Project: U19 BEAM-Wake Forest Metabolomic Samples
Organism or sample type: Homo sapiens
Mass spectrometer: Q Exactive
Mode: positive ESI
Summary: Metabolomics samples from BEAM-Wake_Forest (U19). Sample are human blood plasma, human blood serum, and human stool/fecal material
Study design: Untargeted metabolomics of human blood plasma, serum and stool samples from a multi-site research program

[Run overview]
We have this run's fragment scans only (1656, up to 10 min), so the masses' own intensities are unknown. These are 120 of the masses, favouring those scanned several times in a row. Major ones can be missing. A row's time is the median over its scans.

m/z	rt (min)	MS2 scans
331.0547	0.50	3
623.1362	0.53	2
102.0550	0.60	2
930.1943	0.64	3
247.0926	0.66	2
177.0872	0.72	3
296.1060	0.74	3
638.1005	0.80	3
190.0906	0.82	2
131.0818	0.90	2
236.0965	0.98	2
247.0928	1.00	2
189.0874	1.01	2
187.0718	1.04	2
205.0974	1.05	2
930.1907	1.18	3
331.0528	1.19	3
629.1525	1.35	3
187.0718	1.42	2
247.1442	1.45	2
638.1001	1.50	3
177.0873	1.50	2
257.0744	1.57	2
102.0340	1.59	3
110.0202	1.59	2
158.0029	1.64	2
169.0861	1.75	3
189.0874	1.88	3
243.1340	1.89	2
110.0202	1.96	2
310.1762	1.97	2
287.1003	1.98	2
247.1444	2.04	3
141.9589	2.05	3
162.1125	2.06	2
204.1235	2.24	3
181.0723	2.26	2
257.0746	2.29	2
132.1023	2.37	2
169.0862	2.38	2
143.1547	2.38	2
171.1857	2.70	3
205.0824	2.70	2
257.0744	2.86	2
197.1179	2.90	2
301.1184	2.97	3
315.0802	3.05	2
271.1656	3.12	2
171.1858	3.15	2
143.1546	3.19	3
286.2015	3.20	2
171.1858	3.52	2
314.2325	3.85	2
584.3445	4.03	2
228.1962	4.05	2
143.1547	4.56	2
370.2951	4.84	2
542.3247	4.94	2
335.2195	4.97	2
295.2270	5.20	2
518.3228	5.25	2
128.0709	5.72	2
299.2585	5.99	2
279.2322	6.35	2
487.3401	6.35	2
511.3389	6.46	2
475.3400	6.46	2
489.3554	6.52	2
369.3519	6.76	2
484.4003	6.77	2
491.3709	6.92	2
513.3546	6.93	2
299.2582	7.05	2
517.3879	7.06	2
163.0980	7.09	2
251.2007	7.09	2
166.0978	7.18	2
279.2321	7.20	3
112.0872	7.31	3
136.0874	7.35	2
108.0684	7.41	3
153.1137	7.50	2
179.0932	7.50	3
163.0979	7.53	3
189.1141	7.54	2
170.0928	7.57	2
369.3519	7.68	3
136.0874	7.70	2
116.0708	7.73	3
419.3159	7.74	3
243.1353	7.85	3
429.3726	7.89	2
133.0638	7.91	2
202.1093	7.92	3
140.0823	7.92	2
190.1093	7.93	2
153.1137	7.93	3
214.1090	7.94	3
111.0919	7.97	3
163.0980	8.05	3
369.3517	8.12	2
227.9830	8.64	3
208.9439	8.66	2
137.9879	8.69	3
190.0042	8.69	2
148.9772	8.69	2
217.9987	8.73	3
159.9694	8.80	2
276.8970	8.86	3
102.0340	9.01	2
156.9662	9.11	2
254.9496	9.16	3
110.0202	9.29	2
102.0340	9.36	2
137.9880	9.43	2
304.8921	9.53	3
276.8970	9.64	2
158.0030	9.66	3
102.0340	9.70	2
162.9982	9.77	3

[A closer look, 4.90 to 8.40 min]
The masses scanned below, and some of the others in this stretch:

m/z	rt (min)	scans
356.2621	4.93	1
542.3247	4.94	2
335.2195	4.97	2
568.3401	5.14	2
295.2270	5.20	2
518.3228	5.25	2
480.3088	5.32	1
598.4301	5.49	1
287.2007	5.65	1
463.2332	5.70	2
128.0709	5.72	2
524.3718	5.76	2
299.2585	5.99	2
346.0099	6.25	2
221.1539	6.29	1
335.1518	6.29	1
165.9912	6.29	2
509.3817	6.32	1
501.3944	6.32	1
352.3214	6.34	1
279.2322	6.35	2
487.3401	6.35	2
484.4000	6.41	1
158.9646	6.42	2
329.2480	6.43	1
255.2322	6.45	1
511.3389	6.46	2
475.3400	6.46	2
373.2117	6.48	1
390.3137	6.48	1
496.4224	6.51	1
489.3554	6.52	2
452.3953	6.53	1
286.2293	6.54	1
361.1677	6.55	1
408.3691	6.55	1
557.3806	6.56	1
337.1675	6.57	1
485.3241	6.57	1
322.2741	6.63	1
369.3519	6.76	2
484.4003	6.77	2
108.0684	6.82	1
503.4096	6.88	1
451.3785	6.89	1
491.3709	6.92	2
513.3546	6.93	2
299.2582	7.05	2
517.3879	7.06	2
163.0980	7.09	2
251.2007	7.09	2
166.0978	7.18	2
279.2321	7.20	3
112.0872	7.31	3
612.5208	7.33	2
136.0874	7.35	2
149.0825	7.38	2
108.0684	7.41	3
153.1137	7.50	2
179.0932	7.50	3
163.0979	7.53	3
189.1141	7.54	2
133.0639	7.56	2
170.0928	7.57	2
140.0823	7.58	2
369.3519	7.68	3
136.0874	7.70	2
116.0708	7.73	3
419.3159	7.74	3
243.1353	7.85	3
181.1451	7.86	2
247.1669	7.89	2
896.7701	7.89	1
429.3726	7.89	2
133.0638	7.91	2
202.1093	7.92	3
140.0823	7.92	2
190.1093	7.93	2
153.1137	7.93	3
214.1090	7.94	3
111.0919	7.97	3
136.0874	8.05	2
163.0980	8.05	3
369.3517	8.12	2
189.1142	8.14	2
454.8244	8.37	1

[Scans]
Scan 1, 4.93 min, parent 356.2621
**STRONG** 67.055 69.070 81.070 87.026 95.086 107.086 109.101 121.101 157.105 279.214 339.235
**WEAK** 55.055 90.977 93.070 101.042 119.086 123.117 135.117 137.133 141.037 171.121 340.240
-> Formula only (level 4): C20H37NO2S, [M+H]+.
Assigned peaks: 339.235 = C20H35O2S+ (NH3 lost); 279.214 = C18H31S+ (C2H7NO2 lost); 171.121 = C10H19S+; 157.105 = C9H17S+; 141.037 = C7H9OS+; 137.133 = C10H17+; 135.117 = C10H15+; 123.117 = C9H15+; 121.101 = C9H13+; 119.086 = C9H11+; 109.101 = C8H13+; 107.086 = C8H11+; 101.042 = C5H9S+; 95.086 = C7H11+; 93.070 = C7H9+; 87.026 = C4H7S+; 81.070 = C6H9+; 69.070 = C5H9+; 67.055 = C5H7+; 55.055 = C4H7+

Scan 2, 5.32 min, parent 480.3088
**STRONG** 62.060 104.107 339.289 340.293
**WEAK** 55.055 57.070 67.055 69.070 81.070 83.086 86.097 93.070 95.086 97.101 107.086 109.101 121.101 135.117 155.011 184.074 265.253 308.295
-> The ion is C23H47NO7P+.
Assigned peaks: 339.289 = C21H39O3+; 308.295 = C20H38NO+; 265.253 = C18H33O+; 184.074 = C5H15NO4P+; 155.011 = C3H8O5P+; 121.101 = C9H13+; 109.101 = C8H13+; 104.107 = C5H14NO+; 97.101 = C7H13+; 95.086 = C7H11+; 83.086 = C6H11+; 81.070 = C6H9+; 69.070 = C5H9+; 62.060 = C2H8NO+

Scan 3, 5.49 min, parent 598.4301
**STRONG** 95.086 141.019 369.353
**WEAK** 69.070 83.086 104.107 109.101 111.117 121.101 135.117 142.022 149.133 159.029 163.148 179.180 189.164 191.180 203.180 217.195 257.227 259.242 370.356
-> Ion formula probably C33H60NO8+.
Assigned peaks: 369.353 = C27H45+; 259.242 = C19H31+; 257.227 = C19H29+; 217.195 = C16H25+; 203.180 = C15H23+; 191.180 = C14H23+; 189.164 = C14H21+; 179.180 = C13H23+; 163.148 = C12H19+; 159.029 = C6H7O5+; 149.133 = C11H17+; 141.019 = C6H5O4+; 135.117 = C10H15+; 121.101 = C9H13+; 111.117 = C8H15+; 109.101 = C8H13+; 95.086 = C7H11+; 83.086 = C6H11+; 69.070 = C5H9+

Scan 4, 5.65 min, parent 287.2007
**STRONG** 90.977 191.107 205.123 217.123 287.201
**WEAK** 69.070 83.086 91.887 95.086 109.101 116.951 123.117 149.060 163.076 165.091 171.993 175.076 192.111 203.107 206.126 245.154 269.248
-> The ion is C19H27O2+.
Assigned peaks: 287.201 = C19H27O2+ precursor; 245.154 = C16H21O2+ (C3H6 lost); 217.123 = C14H17O2+ (C5H10 lost); 205.123 = C13H17O2+ (C6H10 lost); 203.107 = C13H15O2+ (C6H12 lost); 191.107 = C12H15O2+ (C7H12 lost); 175.076 = C11H11O2+; 165.091 = C10H13O2+; 163.076 = C10H11O2+; 149.060 = C9H9O2+; 123.117 = C9H15+; 109.101 = C8H13+; 95.086 = C7H11+; 83.086 = C6H11+; 69.070 = C5H9+

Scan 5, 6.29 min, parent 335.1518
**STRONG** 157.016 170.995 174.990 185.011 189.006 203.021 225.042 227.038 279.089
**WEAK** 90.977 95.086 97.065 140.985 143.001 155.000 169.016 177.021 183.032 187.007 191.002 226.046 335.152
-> Neutral losses: C4H8 to 279.089. By mass alone: 97.065 C6H9O+, 95.086 C7H11+.

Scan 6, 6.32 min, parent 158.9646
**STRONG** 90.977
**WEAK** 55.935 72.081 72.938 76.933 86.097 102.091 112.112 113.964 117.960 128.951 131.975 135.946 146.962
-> Likely salt cluster ion.

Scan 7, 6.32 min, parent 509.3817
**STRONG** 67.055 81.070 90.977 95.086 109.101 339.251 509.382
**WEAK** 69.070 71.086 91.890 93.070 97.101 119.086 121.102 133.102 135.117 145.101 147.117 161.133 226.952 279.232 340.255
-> Ion C28H54NaO6+, likely [M+Na]+ of C28H54O6; structure open. This ion alone may not settle the call.
Assigned peaks: 509.382 = C28H54NaO6+ precursor; 339.251 = C18H36NaO4+; 279.232 = C18H31O2+; 161.133 = C12H17+; 147.117 = C11H15+; 145.101 = C11H13+; 135.117 = C10H15+; 133.102 = C10H13+; 121.102 = C9H13+; 119.086 = C9H11+; 109.101 = C8H13+; 97.101 = C7H13+; 95.086 = C7H11+; 93.070 = C7H9+; 81.070 = C6H9+; 71.086 = C5H11+; 69.070 = C5H9+; 67.055 = C5H7+

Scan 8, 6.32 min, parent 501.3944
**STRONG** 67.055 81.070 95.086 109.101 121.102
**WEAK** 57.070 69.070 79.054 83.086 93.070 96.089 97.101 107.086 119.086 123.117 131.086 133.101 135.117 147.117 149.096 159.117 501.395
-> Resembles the [M+H-H2O]+ spectrum of Protopanaxadiol (CC(C)=CCCC(C)(O)C1CCC2(C)C1C(O)CC1C3(C)CCC(O)C(C)(C)C3CCC12C, m/z 443.3884); the precursor differs by +C2H2O2. Ion formula C32H53O4+. The formula is firmer than the structure.
Assigned peaks: 501.395 = C32H53O4+ precursor; 159.117 = C12H15+; 147.117 = C11H15+; 135.117 = C10H15+; 133.101 = C10H13+; 131.086 = C10H11+; 123.117 = C9H15+; 121.102 = C9H13+; 119.086 = C9H11+; 109.101 = C8H13+; 107.086 = C8H11+; 97.101 = C7H13+; 95.086 = C7H11+; 93.070 = C7H9+; 83.086 = C6H11+; 81.070 = C6H9+; 79.054 = C6H7+; 69.070 = C5H9+; 67.055 = C5H7+; 57.070 = C4H9+

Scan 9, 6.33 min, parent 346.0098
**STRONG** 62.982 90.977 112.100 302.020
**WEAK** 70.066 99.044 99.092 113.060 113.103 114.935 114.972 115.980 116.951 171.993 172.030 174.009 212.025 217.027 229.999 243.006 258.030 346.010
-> Probably not a sample metabolite as such: iron adduct ion, FeC10H14N2O8+. This scan alone may not settle the call.

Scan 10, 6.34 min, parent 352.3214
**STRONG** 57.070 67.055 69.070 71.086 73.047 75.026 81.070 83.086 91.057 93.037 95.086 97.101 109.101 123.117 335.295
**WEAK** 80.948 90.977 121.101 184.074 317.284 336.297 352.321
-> Ion C22H42NO2+, likely [M+NH4]+ of C22H38O2; structure open.
Assigned peaks: 352.321 = C22H42NO2+ precursor; 335.295 = C22H39O2+ (NH3 lost); 317.284 = C22H37O+ (H2O + NH3 lost); 123.117 = C9H15+; 121.101 = C9H13+; 109.101 = C8H13+; 97.101 = C7H13+; 95.086 = C7H11+; 83.086 = C6H11+; 81.070 = C6H9+; 71.086 = C5H11+; 69.070 = C5H9+; 67.055 = C5H7+; 57.070 = C4H9+

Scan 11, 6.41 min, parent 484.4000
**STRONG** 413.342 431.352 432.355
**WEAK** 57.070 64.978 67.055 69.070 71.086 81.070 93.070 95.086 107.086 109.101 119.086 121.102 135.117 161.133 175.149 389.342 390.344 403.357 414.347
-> Ion C28H54NO5+, likely [M+NH4]+ of C28H50O5; structure open.
Assigned peaks: 431.352 = C28H47O3+ (2 H2O + NH3 lost); 413.342 = C28H45O2+; 403.357 = C27H47O2+; 389.342 = C26H45O2+; 175.149 = C13H19+; 161.133 = C12H17+; 135.117 = C10H15+; 121.102 = C9H13+; 119.086 = C9H11+; 109.101 = C8H13+; 107.086 = C8H11+; 95.086 = C7H11+; 93.070 = C7H9+; 81.070 = C6H9+; 71.086 = C5H11+; 69.070 = C5H9+; 67.055 = C5H7+; 57.070 = C4H9+

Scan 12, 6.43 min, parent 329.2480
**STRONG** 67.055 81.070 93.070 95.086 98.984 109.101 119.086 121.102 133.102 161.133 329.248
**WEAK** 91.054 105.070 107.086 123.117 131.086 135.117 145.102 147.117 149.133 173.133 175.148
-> The ion is C22H33O2+. Likely class: Fatty Acyls.
Assigned peaks: 329.248 = C22H33O2+ precursor; 175.148 = C13H19+; 173.133 = C13H17+; 161.133 = C12H17+; 149.133 = C11H17+; 147.117 = C11H15+; 145.102 = C11H13+; 135.117 = C10H15+; 133.102 = C10H13+; 131.086 = C10H11+; 123.117 = C9H15+; 121.102 = C9H13+; 119.086 = C9H11+; 109.101 = C8H13+; 107.086 = C8H11+; 105.070 = C8H9+; 95.086 = C7H11+; 93.070 = C7H9+; 91.054 = C7H7+; 81.070 = C6H9+; 67.055 = C5H7+

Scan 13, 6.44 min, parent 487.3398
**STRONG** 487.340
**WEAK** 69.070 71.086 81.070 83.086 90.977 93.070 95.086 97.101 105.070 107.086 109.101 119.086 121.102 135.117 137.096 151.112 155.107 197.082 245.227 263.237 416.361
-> Ion formula probably C28H48NaO5+.
Assigned peaks: 487.340 = C28H48NaO5+ precursor; 263.237 = C18H31O+; 245.227 = C18H29+; 197.082 = C10H13O4+; 155.107 = C9H15O2+; 151.112 = C10H15O+; 137.096 = C9H13O+; 135.117 = C10H15+; 121.102 = C9H13+; 119.086 = C9H11+; 109.101 = C8H13+; 107.086 = C8H11+; 105.070 = C8H9+; 97.101 = C7H13+; 95.086 = C7H11+; 93.070 = C7H9+; 83.086 = C6H11+; 81.070 = C6H9+; 71.086 = C5H11+; 69.070 = C5H9+

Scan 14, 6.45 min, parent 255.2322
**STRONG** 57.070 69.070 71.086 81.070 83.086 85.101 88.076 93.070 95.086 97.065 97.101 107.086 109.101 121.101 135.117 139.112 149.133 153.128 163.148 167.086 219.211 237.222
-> The ion is C16H31O2+.
Assigned peaks: 237.222 = C16H29O+ (H2O lost); 219.211 = C16H27+ (2 H2O lost); 153.128 = C10H17O+; 139.112 = C9H15O+; 135.117 = C10H15+; 121.101 = C9H13+; 109.101 = C8H13+; 107.086 = C8H11+; 97.101 = C7H13+; 97.065 = C6H9O+; 95.086 = C7H11+; 93.070 = C7H9+; 85.101 = C6H13+; 83.086 = C6H11+; 81.070 = C6H9+; 71.086 = C5H11+; 69.070 = C5H9+; 57.070 = C4H9+

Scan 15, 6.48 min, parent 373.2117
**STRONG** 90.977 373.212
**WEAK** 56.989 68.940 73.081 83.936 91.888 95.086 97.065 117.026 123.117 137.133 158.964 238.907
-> By mass alone: 137.133 C10H17+, 123.117 C9H15+, 97.065 C6H9O+, 95.086 C7H11+.

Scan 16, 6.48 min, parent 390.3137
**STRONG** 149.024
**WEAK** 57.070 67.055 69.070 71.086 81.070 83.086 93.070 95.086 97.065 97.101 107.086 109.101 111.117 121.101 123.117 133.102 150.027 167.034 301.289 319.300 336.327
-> By mass alone: 123.117 C9H15+, 111.117 C8H15+, 109.101 C8H13+, 97.101 C7H13+, 95.086 C7H11+, 83.086 C6H11+, 81.070 C6H9+, 71.086 C5H11+, 69.070 C5H9+, 67.055 C5H7+, 57.070 C4H9+.

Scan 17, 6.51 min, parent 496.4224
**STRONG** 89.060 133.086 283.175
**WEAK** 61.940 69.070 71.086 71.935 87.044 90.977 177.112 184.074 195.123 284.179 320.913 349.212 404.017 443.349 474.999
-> Ion C26H58NO7+, likely [M+NH4]+ of C26H54O7; structure open.
Assigned peaks: 283.175 = C12H27O7+; 195.123 = C8H19O5+; 71.086 = C5H11+; 69.070 = C5H9+

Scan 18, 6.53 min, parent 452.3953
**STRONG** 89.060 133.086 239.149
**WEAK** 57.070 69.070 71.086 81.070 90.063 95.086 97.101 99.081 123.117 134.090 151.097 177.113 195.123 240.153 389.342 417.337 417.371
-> Likely CCCCCCCCCCCCCCOCCOCCOCCOCCOCCO or a close isomer (C24H50O6, [M+NH4]+). Likely class: Organooxygen compounds.
Assigned peaks: 239.149 = C10H23O6+; 195.123 = C8H19O5+; 151.097 = C6H15O4+; 95.086 = C7H11+; 81.070 = C6H9+; 71.086 = C5H11+

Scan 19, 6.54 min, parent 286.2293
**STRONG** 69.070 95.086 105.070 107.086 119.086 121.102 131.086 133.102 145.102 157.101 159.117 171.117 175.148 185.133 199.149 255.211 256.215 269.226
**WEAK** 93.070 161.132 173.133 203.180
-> By mass alone: 173.133 C13H17+, 171.117 C13H15+, 159.117 C12H15+, 157.101 C12H13+, 145.102 C11H13+, 133.102 C10H13+, 131.086 C10H11+, 121.102 C9H13+, 119.086 C9H11+, 107.086 C8H11+, 105.070 C8H9+, 95.086 C7H11+, 93.070 C7H9+, 69.070 C5H9+.

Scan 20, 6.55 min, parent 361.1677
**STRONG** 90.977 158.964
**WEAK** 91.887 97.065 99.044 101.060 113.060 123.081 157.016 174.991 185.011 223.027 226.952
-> Likely metal adduct ion. This scan alone may not settle the call.

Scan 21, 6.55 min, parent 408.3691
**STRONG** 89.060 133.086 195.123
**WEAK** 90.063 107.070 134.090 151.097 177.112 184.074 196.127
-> [M+NH4]+ of C22H46O5; a weak lead is 2-[2-[2-(2-tetradecoxyethoxy)ethoxy]ethoxy]ethanol, CCCCCCCCCCCCCCOCCOCCOCCOCCO or something close to it.
Assigned peaks: 195.123 = C8H19O5+; 151.097 = C6H15O4+; 107.070 = C4H11O3+

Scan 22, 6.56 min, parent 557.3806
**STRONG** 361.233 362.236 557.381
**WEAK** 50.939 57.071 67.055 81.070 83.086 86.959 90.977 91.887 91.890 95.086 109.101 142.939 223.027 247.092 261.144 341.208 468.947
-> By mass alone: 109.101 C8H13+, 95.086 C7H11+, 83.086 C6H11+, 81.070 C6H9+, 67.055 C5H7+.

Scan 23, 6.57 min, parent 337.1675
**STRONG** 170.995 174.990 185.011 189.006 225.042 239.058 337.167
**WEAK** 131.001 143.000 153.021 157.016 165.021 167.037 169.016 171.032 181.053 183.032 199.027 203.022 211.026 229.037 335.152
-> Likely metal adduct ion.

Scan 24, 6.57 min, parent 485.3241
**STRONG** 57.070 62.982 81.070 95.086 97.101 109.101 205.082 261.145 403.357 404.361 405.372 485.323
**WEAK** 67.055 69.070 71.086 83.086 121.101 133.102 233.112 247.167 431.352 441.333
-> By mass alone: 133.102 C10H13+, 121.101 C9H13+, 109.101 C8H13+, 97.101 C7H13+, 95.086 C7H11+, 83.086 C6H11+, 81.070 C6H9+, 71.086 C5H11+, 69.070 C5H9+, 67.055 C5H7+, 57.070 C4H9+.

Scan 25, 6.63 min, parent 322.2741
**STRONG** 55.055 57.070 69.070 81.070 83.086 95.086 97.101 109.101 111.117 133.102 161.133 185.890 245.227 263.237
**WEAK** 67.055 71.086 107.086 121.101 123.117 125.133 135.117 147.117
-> The ion is C20H36NO2+.
Assigned peaks: 263.237 = C18H31O+ (C2H5NO lost); 245.227 = C18H29+ (C2H7NO2 lost); 161.133 = C12H17+; 147.117 = C11H15+; 135.117 = C10H15+; 133.102 = C10H13+; 125.133 = C9H17+; 123.117 = C9H15+; 121.101 = C9H13+; 111.117 = C8H15+; 109.101 = C8H13+; 107.086 = C8H11+; 97.101 = C7H13+; 95.086 = C7H11+; 83.086 = C6H11+; 81.070 = C6H9+; 71.086 = C5H11+; 69.070 = C5H9+; 67.055 = C5H7+; 57.070 = C4H9+; 55.055 = C4H7+

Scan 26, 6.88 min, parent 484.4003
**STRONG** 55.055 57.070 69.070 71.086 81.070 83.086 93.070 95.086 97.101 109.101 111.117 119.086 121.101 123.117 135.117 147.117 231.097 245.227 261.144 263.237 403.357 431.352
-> Precursor ion composition C28H54NO5+; no structure assigned.
Assigned peaks: 431.352 = C28H47O3+ (2 H2O + NH3 lost); 403.357 = C27H47O2+; 263.237 = C18H31O+; 245.227 = C18H29+; 147.117 = C11H15+; 135.117 = C10H15+; 123.117 = C9H15+; 121.101 = C9H13+; 119.086 = C9H11+; 111.117 = C8H15+; 109.101 = C8H13+; 97.101 = C7H13+; 95.086 = C7H11+; 93.070 = C7H9+; 83.086 = C6H11+; 81.070 = C6H9+; 71.086 = C5H11+; 69.070 = C5H9+; 57.070 = C4H9+; 55.055 = C4H7+

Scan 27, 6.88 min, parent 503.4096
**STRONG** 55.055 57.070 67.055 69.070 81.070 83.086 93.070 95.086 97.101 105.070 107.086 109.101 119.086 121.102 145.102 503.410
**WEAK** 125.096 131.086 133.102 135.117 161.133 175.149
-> Level 3: related to the [M+H]+ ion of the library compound, CC(C(O)C=CC(C)(C)O)C1CCC2(C)C3C(=O)C=C4C(CCC(O)C4(C)C)C3(C)CCC12C, with +C2H6 (+30.0470 Da). That gives C32H54O4 ([M+H]+). The scaffold is a hypothesis.
Assigned peaks: 503.410 = C32H55O4+ precursor; 175.149 = C13H19+; 161.133 = C12H17+; 145.102 = C11H13+; 135.117 = C10H15+; 133.102 = C10H13+; 131.086 = C10H11+; 125.096 = C8H13O+; 121.102 = C9H13+; 119.086 = C9H11+; 109.101 = C8H13+; 107.086 = C8H11+; 105.070 = C8H9+; 97.101 = C7H13+; 95.086 = C7H11+; 93.070 = C7H9+; 83.086 = C6H11+; 81.070 = C6H9+; 69.070 = C5H9+; 67.055 = C5H7+; 55.055 = C4H7+

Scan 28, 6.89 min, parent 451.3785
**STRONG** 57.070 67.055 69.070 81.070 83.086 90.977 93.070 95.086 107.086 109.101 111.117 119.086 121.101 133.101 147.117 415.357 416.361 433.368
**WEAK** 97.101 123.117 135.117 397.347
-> The ion is C28H51O4+.
Assigned peaks: 433.368 = C28H49O3+ (H2O lost); 415.357 = C28H47O2+ (2 H2O lost); 397.347 = C28H45O+ (3 H2O lost); 147.117 = C11H15+; 135.117 = C10H15+; 133.101 = C10H13+; 123.117 = C9H15+; 121.101 = C9H13+; 119.086 = C9H11+; 111.117 = C8H15+; 109.101 = C8H13+; 107.086 = C8H11+; 97.101 = C7H13+; 95.086 = C7H11+; 93.070 = C7H9+; 83.086 = C6H11+; 81.070 = C6H9+; 69.070 = C5H9+; 67.055 = C5H7+; 57.070 = C4H9+

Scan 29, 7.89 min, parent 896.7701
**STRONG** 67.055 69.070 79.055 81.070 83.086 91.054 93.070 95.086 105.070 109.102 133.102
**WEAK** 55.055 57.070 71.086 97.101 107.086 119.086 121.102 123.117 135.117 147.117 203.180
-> Ion formula probably C57H102NO6+.
Assigned peaks: 203.180 = C15H23+; 147.117 = C11H15+; 135.117 = C10H15+; 133.102 = C10H13+; 123.117 = C9H15+; 121.102 = C9H13+; 119.086 = C9H11+; 109.102 = C8H13+; 107.086 = C8H11+; 105.070 = C8H9+; 97.101 = C7H13+; 95.086 = C7H11+; 93.070 = C7H9+; 91.054 = C7H7+; 83.086 = C6H11+; 81.070 = C6H9+; 79.055 = C6H7+; 71.086 = C5H11+; 69.070 = C5H9+; 67.055 = C5H7+; 57.070 = C4H9+; 55.055 = C4H7+

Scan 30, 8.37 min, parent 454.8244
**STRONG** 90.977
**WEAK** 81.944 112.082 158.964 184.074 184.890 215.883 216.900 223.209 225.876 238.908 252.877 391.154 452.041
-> Likely inorganic or metal-containing ion.

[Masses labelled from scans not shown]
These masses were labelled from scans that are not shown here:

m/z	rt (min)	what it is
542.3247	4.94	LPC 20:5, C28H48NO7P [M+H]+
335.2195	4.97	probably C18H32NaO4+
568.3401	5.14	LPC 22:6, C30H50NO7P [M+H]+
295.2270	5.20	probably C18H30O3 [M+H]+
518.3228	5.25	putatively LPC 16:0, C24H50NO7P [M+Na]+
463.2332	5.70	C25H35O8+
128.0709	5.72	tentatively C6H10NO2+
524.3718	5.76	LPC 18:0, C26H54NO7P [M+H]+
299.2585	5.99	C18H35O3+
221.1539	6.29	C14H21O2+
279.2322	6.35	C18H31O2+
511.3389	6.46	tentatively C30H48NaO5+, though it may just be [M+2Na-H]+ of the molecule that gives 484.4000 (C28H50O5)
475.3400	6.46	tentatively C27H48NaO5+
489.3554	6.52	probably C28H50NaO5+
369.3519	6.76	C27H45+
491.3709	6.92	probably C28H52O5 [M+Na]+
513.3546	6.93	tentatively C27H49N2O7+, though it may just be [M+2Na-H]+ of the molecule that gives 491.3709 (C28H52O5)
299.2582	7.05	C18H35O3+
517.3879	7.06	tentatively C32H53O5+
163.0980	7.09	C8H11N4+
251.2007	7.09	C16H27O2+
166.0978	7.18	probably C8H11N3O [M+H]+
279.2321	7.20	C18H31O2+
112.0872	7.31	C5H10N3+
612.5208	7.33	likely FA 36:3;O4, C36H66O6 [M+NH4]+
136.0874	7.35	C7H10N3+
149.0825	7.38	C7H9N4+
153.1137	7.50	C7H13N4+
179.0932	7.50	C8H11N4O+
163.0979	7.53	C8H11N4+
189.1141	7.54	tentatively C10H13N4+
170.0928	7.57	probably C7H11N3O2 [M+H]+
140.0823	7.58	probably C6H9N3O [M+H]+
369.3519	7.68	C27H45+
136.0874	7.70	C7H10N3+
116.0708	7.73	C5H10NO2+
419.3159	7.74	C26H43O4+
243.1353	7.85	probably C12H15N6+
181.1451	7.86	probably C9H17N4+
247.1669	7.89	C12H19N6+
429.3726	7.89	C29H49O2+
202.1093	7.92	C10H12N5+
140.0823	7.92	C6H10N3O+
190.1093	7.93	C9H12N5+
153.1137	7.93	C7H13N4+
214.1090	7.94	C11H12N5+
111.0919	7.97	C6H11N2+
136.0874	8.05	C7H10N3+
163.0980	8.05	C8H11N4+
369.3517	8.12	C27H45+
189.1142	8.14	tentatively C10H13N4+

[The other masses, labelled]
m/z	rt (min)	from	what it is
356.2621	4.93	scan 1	probably C20H37NO2S [M+H]+
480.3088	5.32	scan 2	C23H47NO7P+
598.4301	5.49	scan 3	tentatively C33H60NO8+
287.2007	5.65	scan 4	C19H27O2+
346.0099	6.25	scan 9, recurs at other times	probably an iron adduct ion (perhaps background, or a peak's tail)
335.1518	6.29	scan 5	unassigned
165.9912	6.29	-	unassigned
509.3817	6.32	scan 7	probably C28H54O6 [M+Na]+
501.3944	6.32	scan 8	C32H53O4+
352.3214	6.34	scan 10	probably C22H38O2 [M+NH4]+
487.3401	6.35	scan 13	tentatively C28H48NaO5+
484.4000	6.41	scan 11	probably C28H50O5 [M+NH4]+
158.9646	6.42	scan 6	probably a salt cluster ion
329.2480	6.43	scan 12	C22H33O2+
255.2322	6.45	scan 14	C16H31O2+
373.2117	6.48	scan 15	unassigned
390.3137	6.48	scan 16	unassigned
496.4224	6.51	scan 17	probably C26H54O7 [M+NH4]+
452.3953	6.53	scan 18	likely CCCCCCCCCCCCCCOCCOCCOCCOCCOCCO or an isomer, C24H50O6 [M+NH4]+, usually a lab contaminant
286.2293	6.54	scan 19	unassigned
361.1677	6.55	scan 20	probably a metal adduct ion
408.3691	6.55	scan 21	tentatively 2-[2-[2-(2-tetradecoxyethoxy)ethoxy]ethoxy]ethanol or an isomer, C22H46O5 [M+NH4]+, usually a lab contaminant
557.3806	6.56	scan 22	unassigned
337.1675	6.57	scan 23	probably a metal adduct ion
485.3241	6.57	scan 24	unassigned
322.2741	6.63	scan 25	C20H36NO2+
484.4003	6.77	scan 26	C28H54NO5+
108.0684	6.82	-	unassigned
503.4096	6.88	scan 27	probably C32H54O4 [M+H]+
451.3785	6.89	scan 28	C28H51O4+
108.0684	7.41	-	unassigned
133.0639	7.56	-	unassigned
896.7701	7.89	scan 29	tentatively C57H102NO6+
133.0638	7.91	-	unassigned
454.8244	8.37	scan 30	probably an inorganic or metal-containing ion